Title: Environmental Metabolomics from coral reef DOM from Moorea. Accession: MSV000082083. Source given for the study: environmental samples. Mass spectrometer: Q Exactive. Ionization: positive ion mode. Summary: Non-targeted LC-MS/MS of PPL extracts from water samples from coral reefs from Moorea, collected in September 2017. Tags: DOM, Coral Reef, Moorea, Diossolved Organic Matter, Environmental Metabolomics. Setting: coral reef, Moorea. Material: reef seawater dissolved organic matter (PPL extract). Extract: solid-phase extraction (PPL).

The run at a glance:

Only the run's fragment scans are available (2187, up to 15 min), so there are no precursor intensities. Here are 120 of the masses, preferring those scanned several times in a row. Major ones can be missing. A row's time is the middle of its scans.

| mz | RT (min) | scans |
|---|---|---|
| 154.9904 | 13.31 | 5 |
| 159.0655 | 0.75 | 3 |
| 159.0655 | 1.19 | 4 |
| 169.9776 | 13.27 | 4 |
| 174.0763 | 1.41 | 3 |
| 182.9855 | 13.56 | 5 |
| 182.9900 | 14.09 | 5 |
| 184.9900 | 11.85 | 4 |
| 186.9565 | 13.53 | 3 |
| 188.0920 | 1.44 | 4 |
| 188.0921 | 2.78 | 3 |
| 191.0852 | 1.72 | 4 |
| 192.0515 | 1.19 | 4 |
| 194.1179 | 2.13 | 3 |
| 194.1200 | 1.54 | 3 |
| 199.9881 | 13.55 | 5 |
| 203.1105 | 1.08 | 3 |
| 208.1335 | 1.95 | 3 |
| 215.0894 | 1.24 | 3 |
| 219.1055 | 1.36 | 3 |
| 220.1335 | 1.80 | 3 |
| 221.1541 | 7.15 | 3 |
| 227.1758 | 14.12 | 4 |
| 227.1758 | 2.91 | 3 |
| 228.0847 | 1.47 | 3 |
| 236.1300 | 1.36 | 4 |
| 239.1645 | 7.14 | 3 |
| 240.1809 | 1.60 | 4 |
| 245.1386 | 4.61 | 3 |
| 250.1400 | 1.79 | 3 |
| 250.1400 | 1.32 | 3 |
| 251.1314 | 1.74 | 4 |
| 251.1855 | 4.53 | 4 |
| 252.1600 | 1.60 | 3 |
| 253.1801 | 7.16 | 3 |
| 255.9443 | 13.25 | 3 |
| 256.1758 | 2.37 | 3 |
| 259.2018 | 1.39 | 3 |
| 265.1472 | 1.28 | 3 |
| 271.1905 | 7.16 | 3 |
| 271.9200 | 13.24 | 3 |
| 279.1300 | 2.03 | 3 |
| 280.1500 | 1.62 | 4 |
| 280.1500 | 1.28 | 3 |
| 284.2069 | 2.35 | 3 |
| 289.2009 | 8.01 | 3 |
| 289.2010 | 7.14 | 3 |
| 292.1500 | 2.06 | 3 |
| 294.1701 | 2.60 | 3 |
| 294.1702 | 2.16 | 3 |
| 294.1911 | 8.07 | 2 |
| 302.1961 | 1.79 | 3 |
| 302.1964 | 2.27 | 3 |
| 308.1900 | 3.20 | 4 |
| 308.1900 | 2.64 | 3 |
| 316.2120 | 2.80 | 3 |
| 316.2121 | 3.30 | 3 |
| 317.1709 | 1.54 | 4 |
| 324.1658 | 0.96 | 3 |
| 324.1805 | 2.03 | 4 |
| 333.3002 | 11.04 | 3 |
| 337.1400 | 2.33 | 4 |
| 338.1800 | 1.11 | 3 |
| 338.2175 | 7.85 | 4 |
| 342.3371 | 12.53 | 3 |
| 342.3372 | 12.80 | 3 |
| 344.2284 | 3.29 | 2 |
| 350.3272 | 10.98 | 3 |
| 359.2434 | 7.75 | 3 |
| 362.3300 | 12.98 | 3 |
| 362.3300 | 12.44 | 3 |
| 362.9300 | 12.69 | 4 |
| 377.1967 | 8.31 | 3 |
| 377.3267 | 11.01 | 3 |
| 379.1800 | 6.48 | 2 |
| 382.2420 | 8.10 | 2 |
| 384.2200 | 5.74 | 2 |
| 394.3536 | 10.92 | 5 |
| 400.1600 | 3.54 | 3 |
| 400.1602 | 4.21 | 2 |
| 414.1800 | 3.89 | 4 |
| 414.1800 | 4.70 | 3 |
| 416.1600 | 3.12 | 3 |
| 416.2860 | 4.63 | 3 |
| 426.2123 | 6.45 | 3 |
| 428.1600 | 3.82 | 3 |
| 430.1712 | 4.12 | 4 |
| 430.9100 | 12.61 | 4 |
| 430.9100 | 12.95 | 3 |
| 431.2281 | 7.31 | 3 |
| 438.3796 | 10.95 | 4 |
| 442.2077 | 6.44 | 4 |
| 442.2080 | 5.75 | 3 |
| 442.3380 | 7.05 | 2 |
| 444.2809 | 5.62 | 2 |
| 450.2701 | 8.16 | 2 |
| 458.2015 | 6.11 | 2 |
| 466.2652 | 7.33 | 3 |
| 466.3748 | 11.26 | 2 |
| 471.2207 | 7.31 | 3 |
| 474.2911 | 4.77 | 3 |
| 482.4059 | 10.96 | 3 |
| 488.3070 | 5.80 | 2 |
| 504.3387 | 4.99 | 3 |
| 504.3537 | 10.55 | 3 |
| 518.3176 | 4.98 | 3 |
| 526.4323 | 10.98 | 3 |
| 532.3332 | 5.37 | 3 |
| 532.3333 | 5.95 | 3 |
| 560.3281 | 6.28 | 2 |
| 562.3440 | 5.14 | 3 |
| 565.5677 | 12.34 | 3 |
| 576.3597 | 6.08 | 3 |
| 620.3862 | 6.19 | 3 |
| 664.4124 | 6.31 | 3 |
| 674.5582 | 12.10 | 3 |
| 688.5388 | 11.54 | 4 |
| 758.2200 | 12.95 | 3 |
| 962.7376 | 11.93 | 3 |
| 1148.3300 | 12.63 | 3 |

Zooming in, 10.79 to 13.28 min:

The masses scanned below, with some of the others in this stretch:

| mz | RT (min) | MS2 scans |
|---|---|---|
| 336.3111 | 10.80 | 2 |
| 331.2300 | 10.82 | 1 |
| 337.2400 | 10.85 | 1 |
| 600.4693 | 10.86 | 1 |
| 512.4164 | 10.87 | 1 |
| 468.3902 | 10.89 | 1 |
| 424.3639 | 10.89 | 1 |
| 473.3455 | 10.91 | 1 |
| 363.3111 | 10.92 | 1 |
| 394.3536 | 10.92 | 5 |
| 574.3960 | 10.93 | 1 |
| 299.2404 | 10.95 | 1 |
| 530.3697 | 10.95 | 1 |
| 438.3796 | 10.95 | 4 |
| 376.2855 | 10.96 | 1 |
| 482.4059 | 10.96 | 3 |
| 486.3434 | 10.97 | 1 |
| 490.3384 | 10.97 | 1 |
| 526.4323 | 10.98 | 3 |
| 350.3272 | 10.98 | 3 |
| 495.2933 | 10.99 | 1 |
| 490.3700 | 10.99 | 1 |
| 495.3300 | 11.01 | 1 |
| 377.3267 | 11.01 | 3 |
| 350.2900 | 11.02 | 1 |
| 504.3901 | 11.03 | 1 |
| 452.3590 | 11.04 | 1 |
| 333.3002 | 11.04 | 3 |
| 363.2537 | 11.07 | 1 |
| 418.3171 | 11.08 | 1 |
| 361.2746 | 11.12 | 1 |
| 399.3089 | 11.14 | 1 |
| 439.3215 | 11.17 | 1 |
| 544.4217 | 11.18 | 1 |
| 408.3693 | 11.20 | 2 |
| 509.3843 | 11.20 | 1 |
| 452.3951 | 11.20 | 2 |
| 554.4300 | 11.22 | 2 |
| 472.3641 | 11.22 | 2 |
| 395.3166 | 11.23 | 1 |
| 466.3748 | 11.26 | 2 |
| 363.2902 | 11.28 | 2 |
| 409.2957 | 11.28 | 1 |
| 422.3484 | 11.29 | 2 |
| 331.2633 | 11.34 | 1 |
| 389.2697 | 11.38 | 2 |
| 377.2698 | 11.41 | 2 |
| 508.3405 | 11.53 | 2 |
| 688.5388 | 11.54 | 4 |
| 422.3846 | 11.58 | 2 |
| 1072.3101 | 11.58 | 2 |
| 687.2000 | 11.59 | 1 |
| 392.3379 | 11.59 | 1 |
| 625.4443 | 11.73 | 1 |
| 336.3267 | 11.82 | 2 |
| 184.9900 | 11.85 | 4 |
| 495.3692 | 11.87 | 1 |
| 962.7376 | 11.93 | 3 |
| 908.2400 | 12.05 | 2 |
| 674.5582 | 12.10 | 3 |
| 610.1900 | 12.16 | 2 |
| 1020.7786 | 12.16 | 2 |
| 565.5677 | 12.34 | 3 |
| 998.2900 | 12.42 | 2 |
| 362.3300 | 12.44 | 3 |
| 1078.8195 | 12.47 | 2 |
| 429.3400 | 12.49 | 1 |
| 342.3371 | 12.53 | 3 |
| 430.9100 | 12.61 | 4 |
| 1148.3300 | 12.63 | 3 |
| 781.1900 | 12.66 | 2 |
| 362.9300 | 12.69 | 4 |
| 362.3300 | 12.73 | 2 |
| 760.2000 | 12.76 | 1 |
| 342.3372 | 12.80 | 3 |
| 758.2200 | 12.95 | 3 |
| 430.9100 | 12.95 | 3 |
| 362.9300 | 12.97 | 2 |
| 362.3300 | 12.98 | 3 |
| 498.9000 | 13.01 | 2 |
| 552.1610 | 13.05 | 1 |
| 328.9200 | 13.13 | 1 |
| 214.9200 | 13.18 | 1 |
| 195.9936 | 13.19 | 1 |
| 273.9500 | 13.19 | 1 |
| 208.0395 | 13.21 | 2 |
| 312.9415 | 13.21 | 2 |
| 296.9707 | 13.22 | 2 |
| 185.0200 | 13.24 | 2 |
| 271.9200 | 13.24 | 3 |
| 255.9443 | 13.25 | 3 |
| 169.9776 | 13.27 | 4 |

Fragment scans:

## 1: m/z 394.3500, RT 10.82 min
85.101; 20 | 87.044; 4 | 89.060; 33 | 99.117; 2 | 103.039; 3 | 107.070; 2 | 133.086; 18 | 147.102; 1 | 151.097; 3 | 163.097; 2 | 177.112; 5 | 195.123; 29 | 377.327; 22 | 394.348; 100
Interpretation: Low-mass fragments fit 151.097 C6H15O4+, 133.086 C6H13O3+, 107.070 C4H11O3+, 103.039 C4H7O3+, 99.117 C7H15+, 89.060 C4H9O2+, 87.044 C4H7O2+, 85.101 C6H13+. Commonly read as 133.086 (polyethylene glycol unit), 89.060 (polyethylene glycol unit), though other structures fit.

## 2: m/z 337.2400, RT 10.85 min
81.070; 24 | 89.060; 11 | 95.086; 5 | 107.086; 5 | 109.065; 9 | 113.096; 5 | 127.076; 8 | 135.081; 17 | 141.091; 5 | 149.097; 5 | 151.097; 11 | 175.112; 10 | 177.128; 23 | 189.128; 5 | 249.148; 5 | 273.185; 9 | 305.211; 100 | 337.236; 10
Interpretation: Low-mass fragments fit 151.097 C6H15O4+, 135.081 C9H11O+, 127.076 C7H11O2+, 109.065 C7H9O+, 89.060 C4H9O2+, 81.070 C6H9+.

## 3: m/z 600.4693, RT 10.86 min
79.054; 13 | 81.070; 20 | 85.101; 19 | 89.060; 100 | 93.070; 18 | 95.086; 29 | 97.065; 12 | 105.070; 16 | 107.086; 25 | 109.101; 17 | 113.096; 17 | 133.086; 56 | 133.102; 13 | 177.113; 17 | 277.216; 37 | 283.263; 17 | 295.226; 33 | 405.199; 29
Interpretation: Likely Polidocanol, CCCCCCCCCCCCOCCOCCOCCOCCOCCOCCOCCOCCOCCO or a close isomer (C30H62O10, [M+NH4]+). A better scan would help confirm this.
Peak formulas, by exact mass:
283.263 C18H35O2+
277.216 C18H29O2+
177.113 C8H17O4+
133.102 C10H13+
133.086 C6H13O3+
113.096 C7H13O+
109.101 C8H13+
107.086 C8H11+
105.070 C8H9+
97.065 C6H9O+
95.086 C7H11+
93.070 C7H9+
89.060 C4H9O2+
85.101 C6H13+
81.070 C6H9+
79.054 C6H7+

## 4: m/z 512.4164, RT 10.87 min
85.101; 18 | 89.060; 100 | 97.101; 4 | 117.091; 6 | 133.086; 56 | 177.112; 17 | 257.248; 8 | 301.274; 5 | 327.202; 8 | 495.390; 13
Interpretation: Likely Dodecylheptaglycol, CCCCCCCCCCCCOCCOCCOCCOCCOCCOCCOCCO or a close isomer (C26H54O8, [M+NH4]+).
Peak formulas, by exact mass:
495.390 C26H55O8+ loss of NH3
327.202 C14H31O8+
257.248 C16H33O2+
177.112 C8H17O4+
133.086 C6H13O3+
117.091 C6H13O2+
97.101 C7H13+
89.060 C4H9O2+
85.101 C6H13+

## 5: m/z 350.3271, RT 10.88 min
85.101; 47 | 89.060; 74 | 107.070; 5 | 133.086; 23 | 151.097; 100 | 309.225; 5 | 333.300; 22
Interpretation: Tentatively 2-[2-(2-tridecoxyethoxy)ethoxy]ethanol, CCCCCCCCCCCCCOCCOCCOCCO or a related isomer (C19H40O4, [M+NH4]+).
Peak formulas, by exact mass:
333.300 C19H41O4+ loss of NH3
151.097 C6H15O4+
107.070 C4H11O3+
85.101 C6H13+

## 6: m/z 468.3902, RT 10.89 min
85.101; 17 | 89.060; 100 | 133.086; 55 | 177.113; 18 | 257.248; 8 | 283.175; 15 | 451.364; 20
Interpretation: Likely formula C24H50O7 ([M+NH4]+, ion C24H54NO7+).
Peak formulas, by exact mass:
451.364 C24H51O7+ loss of NH3
283.175 C12H27O7+
257.248 C16H33O2+
85.101 C6H13+
Ranked candidates for C24H50O7 [M+NH4]+:
Hexaethylene glycol monododecyl ether, CCCCCCCCCCCCOCCOCCOCCOCCOCCOCCO (0.38)
CCCCCCCCCCC(C)OCCOCCOCCOCCOCCOCCO (in silico) (0.05)
other (0.57)

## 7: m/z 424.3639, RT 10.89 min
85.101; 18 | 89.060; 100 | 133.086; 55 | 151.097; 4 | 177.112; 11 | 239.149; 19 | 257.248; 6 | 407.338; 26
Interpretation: Likely Laureth-5, CCCCCCCCCCCCOCCOCCOCCOCCOCCO or a close isomer (C22H46O6, [M+NH4]+).
Peak formulas, by exact mass:
407.338 C22H47O6+ loss of NH3
239.149 C10H23O6+
151.097 C6H15O4+
85.101 C6H13+

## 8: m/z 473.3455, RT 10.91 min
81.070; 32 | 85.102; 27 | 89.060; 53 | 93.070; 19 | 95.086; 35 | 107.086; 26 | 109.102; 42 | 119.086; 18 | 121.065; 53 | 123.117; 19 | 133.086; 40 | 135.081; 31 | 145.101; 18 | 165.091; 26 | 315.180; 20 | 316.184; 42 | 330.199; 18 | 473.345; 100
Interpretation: Appears at about the same time as scan 6, and the two masses fit one molecule, C24H50O7, as [M+NH4]+ there and [M+Na]+ here. So this ion is probably C24H50NaO7+.
Peak formulas, by exact mass:
473.345 C24H50NaO7+ (precursor)
165.091 C10H13O2+
145.101 C11H13+
135.081 C9H11O+
123.117 C9H15+
121.065 C8H9O+
119.086 C9H11+
109.102 C8H13+
107.086 C8H11+
95.086 C7H11+
93.070 C7H9+
85.102 C6H13+
81.070 C6H9+

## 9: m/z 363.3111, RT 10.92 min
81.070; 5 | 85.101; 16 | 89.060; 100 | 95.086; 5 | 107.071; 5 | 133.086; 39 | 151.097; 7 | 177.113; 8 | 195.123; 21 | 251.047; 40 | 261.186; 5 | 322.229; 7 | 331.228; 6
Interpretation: Tentatively 3,6,9,12-Tetraoxatetracosan-1-ol, CCCCCCCCCCCCOCCOCCOCCOCCO or a related isomer (C20H42O5, [M+H]+).
Peak formulas, by exact mass:
195.123 C8H19O5+
151.097 C6H15O4+
107.071 C4H11O3+
95.086 C7H11+
85.101 C6H13+
81.070 C6H9+

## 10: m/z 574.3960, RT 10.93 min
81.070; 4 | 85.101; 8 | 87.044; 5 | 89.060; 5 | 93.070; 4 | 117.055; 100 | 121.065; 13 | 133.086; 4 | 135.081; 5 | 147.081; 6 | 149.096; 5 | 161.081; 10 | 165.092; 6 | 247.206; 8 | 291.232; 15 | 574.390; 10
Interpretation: Tentatively CCCCCCCCCc1ccc(OCCOCCOCCOCCOCCOCCOCC(=O)OC)cc1 or a related isomer (C30H52O9, [M+NH4]+). Class: Phenol ethers.
Peak formulas, by exact mass:
574.390 C30H56NO9+ (precursor)
291.232 C19H31O2+
247.206 C17H27O+
165.092 C10H13O2+
161.081 C7H13O4+
149.096 C10H13O+
147.081 C10H11O+
135.081 C9H11O+
133.086 C6H13O3+
121.065 C8H9O+
117.055 C5H9O3+
93.070 C7H9+
89.060 C4H9O2+
87.044 C4H7O2+
85.101 C6H13+
81.070 C6H9+
Ranked candidates for C30H52O9 [M+NH4]+:
CCCCCCCCCc1ccc(OCCOCCOCCOCCOCCOCCOCC(=O)OC)cc1 (0.41)
CCCCCCCCCc1ccc(OCCOCCOCCOCCOCCOCCOCCC(=O)O)cc1 (0.19)
other (0.40)

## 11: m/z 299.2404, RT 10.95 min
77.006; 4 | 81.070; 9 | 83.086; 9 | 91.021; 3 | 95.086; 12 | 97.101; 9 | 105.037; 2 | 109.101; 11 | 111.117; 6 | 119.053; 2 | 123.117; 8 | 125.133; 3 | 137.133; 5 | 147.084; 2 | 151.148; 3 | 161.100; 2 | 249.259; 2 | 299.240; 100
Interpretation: Likely formula C18H34OS ([M+H]+, ion C18H35OS+).
Peak formulas, by exact mass:
299.240 C18H35OS+ (precursor)
249.259 C18H33+ loss of H2OS
161.100 C8H17OS+
151.148 C11H19+
147.084 C7H15OS+
137.133 C10H17+
125.133 C9H17+
123.117 C9H15+
119.053 C5H11OS+
111.117 C8H15+
109.101 C8H13+
105.037 C4H9OS+
97.101 C7H13+
95.086 C7H11+
91.021 C3H7OS+
83.086 C6H11+
81.070 C6H9+
77.006 C2H5OS+

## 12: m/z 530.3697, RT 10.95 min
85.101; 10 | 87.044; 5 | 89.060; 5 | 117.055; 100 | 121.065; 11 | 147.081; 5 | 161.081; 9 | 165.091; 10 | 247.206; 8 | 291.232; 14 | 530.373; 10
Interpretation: Tentatively CCCCCCCCCc1ccc(OCCOCCOCCOCCOCCOCC(=O)OC)cc1 or a related isomer (C28H48O8, [M+NH4]+).
Peak formulas, by exact mass:
530.373 C28H52NO8+ (precursor)
291.232 C19H31O2+
247.206 C17H27O+
165.091 C10H13O2+
161.081 C7H13O4+
147.081 C10H11O+
121.065 C8H9O+
117.055 C5H9O3+
87.044 C4H7O2+
85.101 C6H13+
Ranked candidates for C28H48O8 [M+NH4]+:
CCCCCCCCCc1ccc(OCCOCCOCCOCCOCCOCC(=O)OC)cc1 (0.27)
CCCCCCC(C)(C)c1ccc(OCCOCCOCCOCCOCCOCC(=O)OC)cc1 (in silico) (0.09)
other (0.64)

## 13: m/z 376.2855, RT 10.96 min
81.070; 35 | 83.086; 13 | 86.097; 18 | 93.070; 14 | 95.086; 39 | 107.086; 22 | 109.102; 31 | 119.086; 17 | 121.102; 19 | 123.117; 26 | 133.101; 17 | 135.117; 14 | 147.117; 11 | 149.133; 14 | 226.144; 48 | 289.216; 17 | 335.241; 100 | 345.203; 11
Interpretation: Likely formula C23H37NO3 ([M+H]+, ion C23H38NO3+).
Peak formulas, by exact mass:
289.216 C19H29O2+ loss of C4H9NO
226.144 C12H20NO3+
149.133 C11H17+
147.117 C11H15+
135.117 C10H15+
133.101 C10H13+
123.117 C9H15+
121.102 C9H13+
119.086 C9H11+
109.102 C8H13+
107.086 C8H11+
95.086 C7H11+
93.070 C7H9+
86.097 C5H12N+
83.086 C6H11+
81.070 C6H9+

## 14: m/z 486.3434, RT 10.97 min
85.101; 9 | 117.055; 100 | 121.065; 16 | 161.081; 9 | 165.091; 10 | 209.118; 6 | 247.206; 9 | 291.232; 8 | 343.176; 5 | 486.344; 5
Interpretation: Tentatively CCCCCCCCCc1ccc(OCCOCCOCCOCCOCC(=O)OC)cc1 or a related isomer (C26H44O7, [M+NH4]+).
Peak formulas, by exact mass:
486.344 C26H48NO7+ (precursor)
343.176 C17H27O7+
291.232 C19H31O2+
247.206 C17H27O+
209.118 C12H17O3+
165.091 C10H13O2+
161.081 C7H13O4+
121.065 C8H9O+
117.055 C5H9O3+
85.101 C6H13+

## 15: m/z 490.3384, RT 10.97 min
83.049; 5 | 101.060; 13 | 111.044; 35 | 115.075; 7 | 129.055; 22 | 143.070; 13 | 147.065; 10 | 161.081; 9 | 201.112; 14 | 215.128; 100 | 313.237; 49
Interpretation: Likely formula C25H44O8 ([M+NH4]+, ion C25H48NO8+).
Peak formulas, by exact mass:
313.237 C18H33O4+
215.128 C11H19O4+
201.112 C10H17O4+
161.081 C7H13O4+
147.065 C6H11O4+
143.070 C7H11O3+
129.055 C6H9O3+
115.075 C6H11O2+
111.044 C6H7O2+
101.060 C5H9O2+
83.049 C5H7O+

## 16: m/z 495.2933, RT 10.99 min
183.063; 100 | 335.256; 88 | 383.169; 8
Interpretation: Comes out with scan 15, and together they fit one molecule, C25H44O8, as [M+NH4]+ there and [M+Na]+ here. So this ion is probably C25H44NaO8+.
Peak formulas, by exact mass:
383.169 C17H28NaO8+
335.256 C19H36NaO3+
183.063 C7H12NaO4+

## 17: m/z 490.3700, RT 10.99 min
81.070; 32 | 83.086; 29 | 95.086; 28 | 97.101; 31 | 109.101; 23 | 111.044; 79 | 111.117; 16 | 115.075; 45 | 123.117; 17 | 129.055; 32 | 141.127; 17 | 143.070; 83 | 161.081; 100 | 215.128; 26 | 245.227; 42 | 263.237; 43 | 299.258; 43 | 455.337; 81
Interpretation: Low-mass fragments fit 161.081 C7H13O4+, 143.070 C7H11O3+, 141.127 C9H17O+, 129.055 C6H9O3+, 123.117 C9H15+, 115.075 C6H11O2+, 111.117 C8H15+, 111.044 C6H7O2+, 109.101 C8H13+, 97.101 C7H13+, 95.086 C7H11+, 83.086 C6H11+, 81.070 C6H9+.

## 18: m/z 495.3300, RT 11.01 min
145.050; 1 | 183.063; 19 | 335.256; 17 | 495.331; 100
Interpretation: Likely formula C26H48O7 ([M+Na]+, ion C26H48NaO7+).
Peak formulas, by exact mass:
495.331 C26H48NaO7+ (precursor)
335.256 C19H36NaO3+
183.063 C7H12NaO4+
145.050 C6H9O4+

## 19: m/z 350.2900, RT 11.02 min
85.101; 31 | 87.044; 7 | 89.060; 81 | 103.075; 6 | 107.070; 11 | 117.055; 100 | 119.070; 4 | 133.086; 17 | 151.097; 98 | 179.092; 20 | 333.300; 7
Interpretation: Likely formula C18H36O5 ([M+NH4]+, ion C18H40NO5+). Class: Carboxylic acids and derivatives.
Peak formulas, by exact mass:
179.092 C7H15O5+
151.097 C6H15O4+
119.070 C5H11O3+
117.055 C5H9O3+
107.070 C4H11O3+
103.075 C5H11O2+
87.044 C4H7O2+
85.101 C6H13+
Ranked candidates for C18H36O5 [M+NH4]+:
CCCCCCCCCCCOCCOCCOCC(=O)OC (in silico) (0.08)
CCCCCCCCCCCOCCOCCOCCOC=O (in silico) (0.04)
other (0.88)

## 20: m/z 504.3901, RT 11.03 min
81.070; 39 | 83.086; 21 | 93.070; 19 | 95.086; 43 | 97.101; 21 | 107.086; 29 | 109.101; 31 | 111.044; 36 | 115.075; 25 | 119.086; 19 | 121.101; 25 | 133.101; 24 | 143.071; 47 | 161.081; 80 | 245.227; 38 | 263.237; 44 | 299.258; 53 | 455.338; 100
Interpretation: Likely formula C27H50O7 ([M+NH4]+, ion C27H54NO7+).
Peak formulas, by exact mass:
455.338 C26H47O6+
299.258 C18H35O3+
263.237 C18H31O+
245.227 C18H29+
161.081 C7H13O4+
143.071 C7H11O3+
133.101 C10H13+
121.101 C9H13+
119.086 C9H11+
115.075 C6H11O2+
111.044 C6H7O2+
109.101 C8H13+
107.086 C8H11+
97.101 C7H13+
95.086 C7H11+
93.070 C7H9+
83.086 C6H11+
81.070 C6H9+

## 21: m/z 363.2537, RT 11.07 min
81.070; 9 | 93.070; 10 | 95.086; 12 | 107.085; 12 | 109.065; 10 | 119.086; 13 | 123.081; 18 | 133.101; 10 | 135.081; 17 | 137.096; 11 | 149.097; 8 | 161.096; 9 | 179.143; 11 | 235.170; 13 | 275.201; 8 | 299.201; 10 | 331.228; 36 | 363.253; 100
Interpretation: The ion is C22H35O4+.
Peak formulas, by exact mass:
363.253 C22H35O4+ (precursor)
331.228 C21H31O3+ loss of CH4O
299.201 C20H27O2+
275.201 C18H27O2+ loss of C4H8O2
235.170 C15H23O2+
179.143 C12H19O+
161.096 C11H13O+
149.097 C10H13O+
137.096 C9H13O+
135.081 C9H11O+
133.101 C10H13+
123.081 C8H11O+
119.086 C9H11+
109.065 C7H9O+
107.085 C8H11+
95.086 C7H11+
93.070 C7H9+
81.070 C6H9+

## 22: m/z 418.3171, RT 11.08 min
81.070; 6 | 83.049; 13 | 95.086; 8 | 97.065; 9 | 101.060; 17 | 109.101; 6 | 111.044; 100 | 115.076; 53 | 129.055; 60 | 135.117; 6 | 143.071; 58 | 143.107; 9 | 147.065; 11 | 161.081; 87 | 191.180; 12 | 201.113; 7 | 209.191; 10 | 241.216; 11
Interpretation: Likely formula C22H40O6 ([M+NH4]+, ion C22H44NO6+).
Peak formulas, by exact mass:
241.216 C15H29O2+
209.191 C14H25O+
201.113 C10H17O4+
191.180 C14H23+
161.081 C7H13O4+
147.065 C6H11O4+
143.107 C8H15O2+
143.071 C7H11O3+
135.117 C10H15+
129.055 C6H9O3+
115.076 C6H11O2+
111.044 C6H7O2+
109.101 C8H13+
101.060 C5H9O2+
97.065 C6H9O+
95.086 C7H11+
83.049 C5H7O+
81.070 C6H9+

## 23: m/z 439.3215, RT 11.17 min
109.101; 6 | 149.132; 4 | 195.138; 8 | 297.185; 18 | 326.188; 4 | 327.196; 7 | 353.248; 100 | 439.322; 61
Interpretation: The ion is C29H43O3+.
Peak formulas, by exact mass:
439.322 C29H43O3+ (precursor)
353.248 C24H33O2+ loss of C5H10O
327.196 C21H27O3+
297.185 C20H25O2+
195.138 C12H19O2+
149.132 C11H17+
109.101 C8H13+

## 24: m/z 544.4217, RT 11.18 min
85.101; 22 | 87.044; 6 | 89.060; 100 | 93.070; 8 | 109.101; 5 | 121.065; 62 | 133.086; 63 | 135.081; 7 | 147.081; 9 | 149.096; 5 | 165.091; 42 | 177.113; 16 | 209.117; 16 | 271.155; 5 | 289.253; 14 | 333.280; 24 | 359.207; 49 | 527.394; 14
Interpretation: Likely formula C30H54O7 ([M+NH4]+, ion C30H58NO7+).
Peak formulas, by exact mass:
527.394 C30H55O7+ loss of NH3
359.207 C18H31O7+
289.253 C20H33O+
271.155 C14H23O5+
209.117 C12H17O3+
165.091 C10H13O2+
149.096 C10H13O+
147.081 C10H11O+
135.081 C9H11O+
121.065 C8H9O+
109.101 C8H13+
93.070 C7H9+
87.044 C4H7O2+
85.101 C6H13+

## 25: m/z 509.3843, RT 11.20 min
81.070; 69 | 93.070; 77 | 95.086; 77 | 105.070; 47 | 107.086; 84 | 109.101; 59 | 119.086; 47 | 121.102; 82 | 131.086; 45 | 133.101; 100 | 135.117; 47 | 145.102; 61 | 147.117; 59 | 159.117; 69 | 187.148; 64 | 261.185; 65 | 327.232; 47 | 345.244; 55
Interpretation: Likely formula C30H52O6 ([M+H]+, ion C30H53O6+).
Peak formulas, by exact mass:
261.185 C17H25O2+
187.148 C14H19+
159.117 C12H15+
147.117 C11H15+
145.102 C11H13+
135.117 C10H15+
133.101 C10H13+
131.086 C10H11+
121.102 C9H13+
119.086 C9H11+
109.101 C8H13+
107.086 C8H11+
105.070 C8H9+
95.086 C7H11+
93.070 C7H9+
81.070 C6H9+

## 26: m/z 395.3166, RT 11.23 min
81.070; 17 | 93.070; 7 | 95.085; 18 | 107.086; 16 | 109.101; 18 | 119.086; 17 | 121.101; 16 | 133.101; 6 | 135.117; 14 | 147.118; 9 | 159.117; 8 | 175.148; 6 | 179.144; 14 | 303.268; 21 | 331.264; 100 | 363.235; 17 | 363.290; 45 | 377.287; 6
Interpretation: Likely formula C24H42O4 ([M+H]+, ion C24H43O4+).
Peak formulas, by exact mass:
363.290 C23H39O3+ loss of CH4O
331.264 C22H35O2+
303.268 C21H35O+ loss of C3H8O3
179.144 C12H19O+
175.148 C13H19+
159.117 C12H15+
147.118 C11H15+
135.117 C10H15+
133.101 C10H13+
121.101 C9H13+
119.086 C9H11+
109.101 C8H13+
107.086 C8H11+
95.085 C7H11+
93.070 C7H9+
81.070 C6H9+
Ranked candidates for C24H42O4 [M+H]+:
dimethyl docosa-10,12-dienedioate, COC(=O)CCCCCCCCC=CC=CCCCCCCCCC(=O)OC (0.10)
other (0.90)

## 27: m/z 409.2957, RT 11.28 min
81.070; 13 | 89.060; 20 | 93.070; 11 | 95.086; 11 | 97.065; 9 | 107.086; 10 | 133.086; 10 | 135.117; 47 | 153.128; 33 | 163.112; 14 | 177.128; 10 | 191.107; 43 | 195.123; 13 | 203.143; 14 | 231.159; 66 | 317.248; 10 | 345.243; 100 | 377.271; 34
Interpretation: Likely formula C24H40O5 ([M+H]+, ion C24H41O5+).
Peak formulas, by exact mass:
345.243 C22H33O3+
317.248 C21H33O2+ loss of C3H8O3
231.159 C12H23O4+
203.143 C14H19O+
195.123 C8H19O5+
191.107 C12H15O2+
177.128 C12H17O+
163.112 C11H15O+
153.128 C10H17O+
135.117 C10H15+
107.086 C8H11+
97.065 C6H9O+
95.086 C7H11+
93.070 C7H9+
81.070 C6H9+

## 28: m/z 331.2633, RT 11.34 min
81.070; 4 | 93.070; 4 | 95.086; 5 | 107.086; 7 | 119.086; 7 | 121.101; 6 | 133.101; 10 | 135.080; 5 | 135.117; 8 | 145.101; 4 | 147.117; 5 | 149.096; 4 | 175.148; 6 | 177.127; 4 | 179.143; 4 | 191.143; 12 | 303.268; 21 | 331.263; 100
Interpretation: The ion is C22H35O2+.
Peak formulas, by exact mass:
331.263 C22H35O2+ (precursor)
303.268 C21H35O+ loss of CO
191.143 C13H19O+
179.143 C12H19O+
177.127 C12H17O+
175.148 C13H19+
149.096 C10H13O+
147.117 C11H15+
145.101 C11H13+
135.117 C10H15+
135.080 C9H11O+
133.101 C10H13+
121.101 C9H13+
119.086 C9H11+
107.086 C8H11+
95.086 C7H11+
93.070 C7H9+
81.070 C6H9+

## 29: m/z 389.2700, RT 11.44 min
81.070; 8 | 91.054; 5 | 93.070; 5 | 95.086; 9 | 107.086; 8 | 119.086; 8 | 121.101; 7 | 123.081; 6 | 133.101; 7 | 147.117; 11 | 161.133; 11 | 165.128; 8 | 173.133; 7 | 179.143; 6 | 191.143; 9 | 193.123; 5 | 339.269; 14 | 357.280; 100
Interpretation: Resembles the [M+H-H2O]+ spectrum of ChenoDeoxyCholic acid (CC(CCC(=O)O)C1CCC2C3C(O)CC4CC(O)CCC4(C)C3CCC12C, m/z 375.2894); the precursor differs by +O -H2. Ion formula C24H37O4+. The link is tentative.
Peak formulas, by exact mass:
193.123 C12H17O2+
173.133 C13H17+
161.133 C12H17+
147.117 C11H15+
133.101 C10H13+
123.081 C8H11O+
121.101 C9H13+
119.086 C9H11+
107.086 C8H11+
95.086 C7H11+
93.070 C7H9+
91.054 C7H7+
81.070 C6H9+

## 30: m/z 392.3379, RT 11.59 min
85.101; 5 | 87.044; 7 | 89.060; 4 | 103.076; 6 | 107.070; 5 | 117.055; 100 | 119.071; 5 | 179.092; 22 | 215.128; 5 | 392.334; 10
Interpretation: Likely formula C21H42O5 ([M+NH4]+, ion C21H46NO5+).
Peak formulas, by exact mass:
392.334 C21H46NO5+ (precursor)
215.128 C11H19O4+
179.092 C7H15O5+
119.071 C5H11O3+
117.055 C5H9O3+
107.070 C4H11O3+
103.076 C5H11O2+
87.044 C4H7O2+
85.101 C6H13+
Ranked candidates for C21H42O5 [M+NH4]+:
CCCCCCCCCCCCCCOCCOCCOCC(=O)OC (in silico) (0.17)
other (0.83)

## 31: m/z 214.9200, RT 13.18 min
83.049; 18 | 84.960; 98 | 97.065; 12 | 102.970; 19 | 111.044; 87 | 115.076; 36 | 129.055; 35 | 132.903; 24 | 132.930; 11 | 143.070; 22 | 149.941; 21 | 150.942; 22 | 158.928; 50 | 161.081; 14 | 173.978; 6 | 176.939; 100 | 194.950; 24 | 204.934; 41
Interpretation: Reads as inorganic or metal-containing ion. A better scan would help confirm this.

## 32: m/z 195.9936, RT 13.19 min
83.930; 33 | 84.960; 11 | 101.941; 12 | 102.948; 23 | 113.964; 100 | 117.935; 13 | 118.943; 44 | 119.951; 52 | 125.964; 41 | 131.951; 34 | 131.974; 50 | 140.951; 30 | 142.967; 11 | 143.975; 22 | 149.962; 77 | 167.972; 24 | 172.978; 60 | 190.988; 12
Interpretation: Reads as inorganic or metal-containing ion.

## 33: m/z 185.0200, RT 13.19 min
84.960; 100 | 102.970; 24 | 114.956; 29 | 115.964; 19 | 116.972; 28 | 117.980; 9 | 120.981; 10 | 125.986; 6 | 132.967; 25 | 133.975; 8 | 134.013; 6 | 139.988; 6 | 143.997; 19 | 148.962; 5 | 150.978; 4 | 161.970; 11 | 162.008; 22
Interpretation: Reads as inorganic or metal-containing ion.

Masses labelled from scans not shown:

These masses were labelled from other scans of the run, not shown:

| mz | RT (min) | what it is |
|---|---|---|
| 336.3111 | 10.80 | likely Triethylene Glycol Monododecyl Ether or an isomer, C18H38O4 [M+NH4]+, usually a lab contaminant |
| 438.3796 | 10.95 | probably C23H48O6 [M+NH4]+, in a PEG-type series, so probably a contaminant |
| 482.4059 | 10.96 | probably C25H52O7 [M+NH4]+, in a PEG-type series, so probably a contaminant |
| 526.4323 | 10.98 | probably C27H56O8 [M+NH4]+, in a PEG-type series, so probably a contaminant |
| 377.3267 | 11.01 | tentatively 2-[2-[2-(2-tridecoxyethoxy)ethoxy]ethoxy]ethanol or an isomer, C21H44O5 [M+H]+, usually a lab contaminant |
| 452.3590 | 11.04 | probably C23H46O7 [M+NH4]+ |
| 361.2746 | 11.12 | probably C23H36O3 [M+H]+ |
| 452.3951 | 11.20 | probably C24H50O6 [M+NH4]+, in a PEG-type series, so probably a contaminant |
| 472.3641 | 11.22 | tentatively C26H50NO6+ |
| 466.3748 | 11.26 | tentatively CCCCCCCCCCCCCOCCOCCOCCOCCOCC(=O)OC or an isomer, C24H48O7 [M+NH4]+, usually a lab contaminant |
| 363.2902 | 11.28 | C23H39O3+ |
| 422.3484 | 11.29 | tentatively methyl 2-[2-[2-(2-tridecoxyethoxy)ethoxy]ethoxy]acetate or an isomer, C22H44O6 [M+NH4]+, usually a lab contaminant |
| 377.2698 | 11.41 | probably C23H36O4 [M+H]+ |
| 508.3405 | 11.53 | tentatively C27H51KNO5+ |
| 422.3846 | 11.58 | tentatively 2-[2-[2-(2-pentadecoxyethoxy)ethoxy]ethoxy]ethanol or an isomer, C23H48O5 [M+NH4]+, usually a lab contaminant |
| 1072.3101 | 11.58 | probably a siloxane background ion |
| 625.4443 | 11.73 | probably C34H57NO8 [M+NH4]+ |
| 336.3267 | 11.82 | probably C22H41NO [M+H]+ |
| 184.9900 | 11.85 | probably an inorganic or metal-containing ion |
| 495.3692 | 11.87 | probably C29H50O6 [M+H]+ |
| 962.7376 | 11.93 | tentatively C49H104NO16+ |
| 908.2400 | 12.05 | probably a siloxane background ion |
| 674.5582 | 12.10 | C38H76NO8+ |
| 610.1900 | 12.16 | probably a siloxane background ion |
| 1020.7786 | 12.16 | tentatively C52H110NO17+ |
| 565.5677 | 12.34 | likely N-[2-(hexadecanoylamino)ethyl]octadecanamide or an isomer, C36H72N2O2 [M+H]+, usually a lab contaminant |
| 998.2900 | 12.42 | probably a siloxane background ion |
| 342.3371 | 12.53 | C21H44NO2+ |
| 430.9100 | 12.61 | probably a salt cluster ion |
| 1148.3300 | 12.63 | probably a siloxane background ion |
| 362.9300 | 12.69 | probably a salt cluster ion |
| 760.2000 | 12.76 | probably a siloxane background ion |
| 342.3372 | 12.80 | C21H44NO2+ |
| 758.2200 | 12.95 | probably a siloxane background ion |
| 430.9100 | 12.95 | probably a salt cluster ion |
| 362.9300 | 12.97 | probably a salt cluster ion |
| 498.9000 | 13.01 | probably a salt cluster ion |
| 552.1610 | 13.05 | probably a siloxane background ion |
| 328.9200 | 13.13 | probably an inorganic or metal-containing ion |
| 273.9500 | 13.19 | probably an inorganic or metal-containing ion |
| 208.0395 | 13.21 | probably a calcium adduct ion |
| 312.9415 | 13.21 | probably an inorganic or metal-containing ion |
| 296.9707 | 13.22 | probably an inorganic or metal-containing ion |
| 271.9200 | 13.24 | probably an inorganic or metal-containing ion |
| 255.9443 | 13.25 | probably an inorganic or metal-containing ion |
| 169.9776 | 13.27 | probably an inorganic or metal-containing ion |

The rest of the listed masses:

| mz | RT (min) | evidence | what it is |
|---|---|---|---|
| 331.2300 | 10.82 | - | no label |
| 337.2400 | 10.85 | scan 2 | no label |
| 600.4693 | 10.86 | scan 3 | likely Polidocanol or an isomer, C30H62O10 [M+NH4]+, usually a lab contaminant |
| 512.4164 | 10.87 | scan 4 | likely Dodecylheptaglycol or an isomer, C26H54O8 [M+NH4]+, usually a lab contaminant |
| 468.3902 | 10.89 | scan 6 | probably C24H50O7 [M+NH4]+ |
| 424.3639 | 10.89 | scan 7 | likely Laureth-5 or an isomer, C22H46O6 [M+NH4]+, usually a lab contaminant |
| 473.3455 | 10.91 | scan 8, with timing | probably [M+Na]+ of the molecule that gives 468.3902 (C24H50O7) |
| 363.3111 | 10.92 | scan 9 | tentatively 3,6,9,12-Tetraoxatetracosan-1-ol or an isomer, C20H42O5 [M+H]+, usually a lab contaminant |
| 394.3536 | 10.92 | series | probably an ethoxylated polymer, in a series 44.026 Da apart in neutral mass |
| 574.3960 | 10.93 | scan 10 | tentatively CCCCCCCCCc1ccc(OCCOCCOCCOCCOCCOCCOCC(=O)OC)cc1 or an isomer, C30H52O9 [M+NH4]+, usually a lab contaminant |
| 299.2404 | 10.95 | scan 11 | probably C18H34OS [M+H]+ |
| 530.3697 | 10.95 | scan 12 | tentatively CCCCCCCCCc1ccc(OCCOCCOCCOCCOCCOCC(=O)OC)cc1 or an isomer, C28H48O8 [M+NH4]+, usually a lab contaminant |
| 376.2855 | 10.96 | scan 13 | probably C23H37NO3 [M+H]+ |
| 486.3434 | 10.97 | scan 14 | tentatively CCCCCCCCCc1ccc(OCCOCCOCCOCCOCC(=O)OC)cc1 or an isomer, C26H44O7 [M+NH4]+, usually a lab contaminant |
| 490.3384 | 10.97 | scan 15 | probably C25H44O8 [M+NH4]+ |
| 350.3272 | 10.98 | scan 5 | tentatively 2-[2-(2-tridecoxyethoxy)ethoxy]ethanol or an isomer, C19H40O4 [M+NH4]+, usually a lab contaminant |
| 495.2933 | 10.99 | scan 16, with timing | probably [M+Na]+ of the molecule that gives 490.3384 (C25H44O8) |
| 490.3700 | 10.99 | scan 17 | no label |
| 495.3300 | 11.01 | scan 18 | probably C26H48O7 [M+Na]+ |
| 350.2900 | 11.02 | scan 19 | probably C18H36O5 [M+NH4]+ |
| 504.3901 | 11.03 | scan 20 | probably C27H50O7 [M+NH4]+ |
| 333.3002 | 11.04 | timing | probably [M+H]+ of the molecule that gives 350.3272 (tentatively 2-[2-(2-tridecoxyethoxy)ethoxy]ethanol or an isomer), usually a lab contaminant |
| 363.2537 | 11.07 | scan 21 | C22H35O4+ |
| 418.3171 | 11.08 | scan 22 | probably C22H40O6 [M+NH4]+ |
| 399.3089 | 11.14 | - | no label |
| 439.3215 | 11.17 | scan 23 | C29H43O3+ |
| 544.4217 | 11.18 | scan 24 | probably C30H54O7 [M+NH4]+ |
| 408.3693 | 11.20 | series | probably an ethoxylated polymer, in a series 44.026 Da apart in neutral mass |
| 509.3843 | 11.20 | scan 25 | probably C30H52O6 [M+H]+ |
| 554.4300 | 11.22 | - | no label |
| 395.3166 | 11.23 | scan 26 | probably C24H42O4 [M+H]+ |
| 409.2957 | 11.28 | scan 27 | probably C24H40O5 [M+H]+ |
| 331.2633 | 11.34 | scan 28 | C22H35O2+ |
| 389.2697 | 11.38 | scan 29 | C24H37O4+ |
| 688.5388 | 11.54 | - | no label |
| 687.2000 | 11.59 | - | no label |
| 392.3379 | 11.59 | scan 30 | probably C21H42O5 [M+NH4]+ |
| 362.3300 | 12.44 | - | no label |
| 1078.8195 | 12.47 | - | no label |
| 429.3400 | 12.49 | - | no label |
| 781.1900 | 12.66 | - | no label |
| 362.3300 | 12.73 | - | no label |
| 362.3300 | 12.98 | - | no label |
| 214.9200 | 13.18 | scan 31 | probably an inorganic or metal-containing ion |
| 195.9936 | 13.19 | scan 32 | probably an inorganic or metal-containing ion |
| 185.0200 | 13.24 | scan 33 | probably an inorganic or metal-containing ion |

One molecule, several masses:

- At 10.89 min, 2 masses probably come from one molecule, C24H50O7: 468.3902 [M+NH4]+ and 473.3455 [M+Na]+.
- At 10.97 min, 2 masses probably come from one molecule, C25H44O8: 490.3384 [M+NH4]+ and 495.2933 [M+Na]+.
- At 10.98 min, 2 masses probably come from one molecule, tentatively 2-[2-(2-tridecoxyethoxy)ethoxy]ethanol or an isomer (C19H40O4), usually a lab contaminant: 350.3272 [M+NH4]+ and 333.3002 [M+H]+.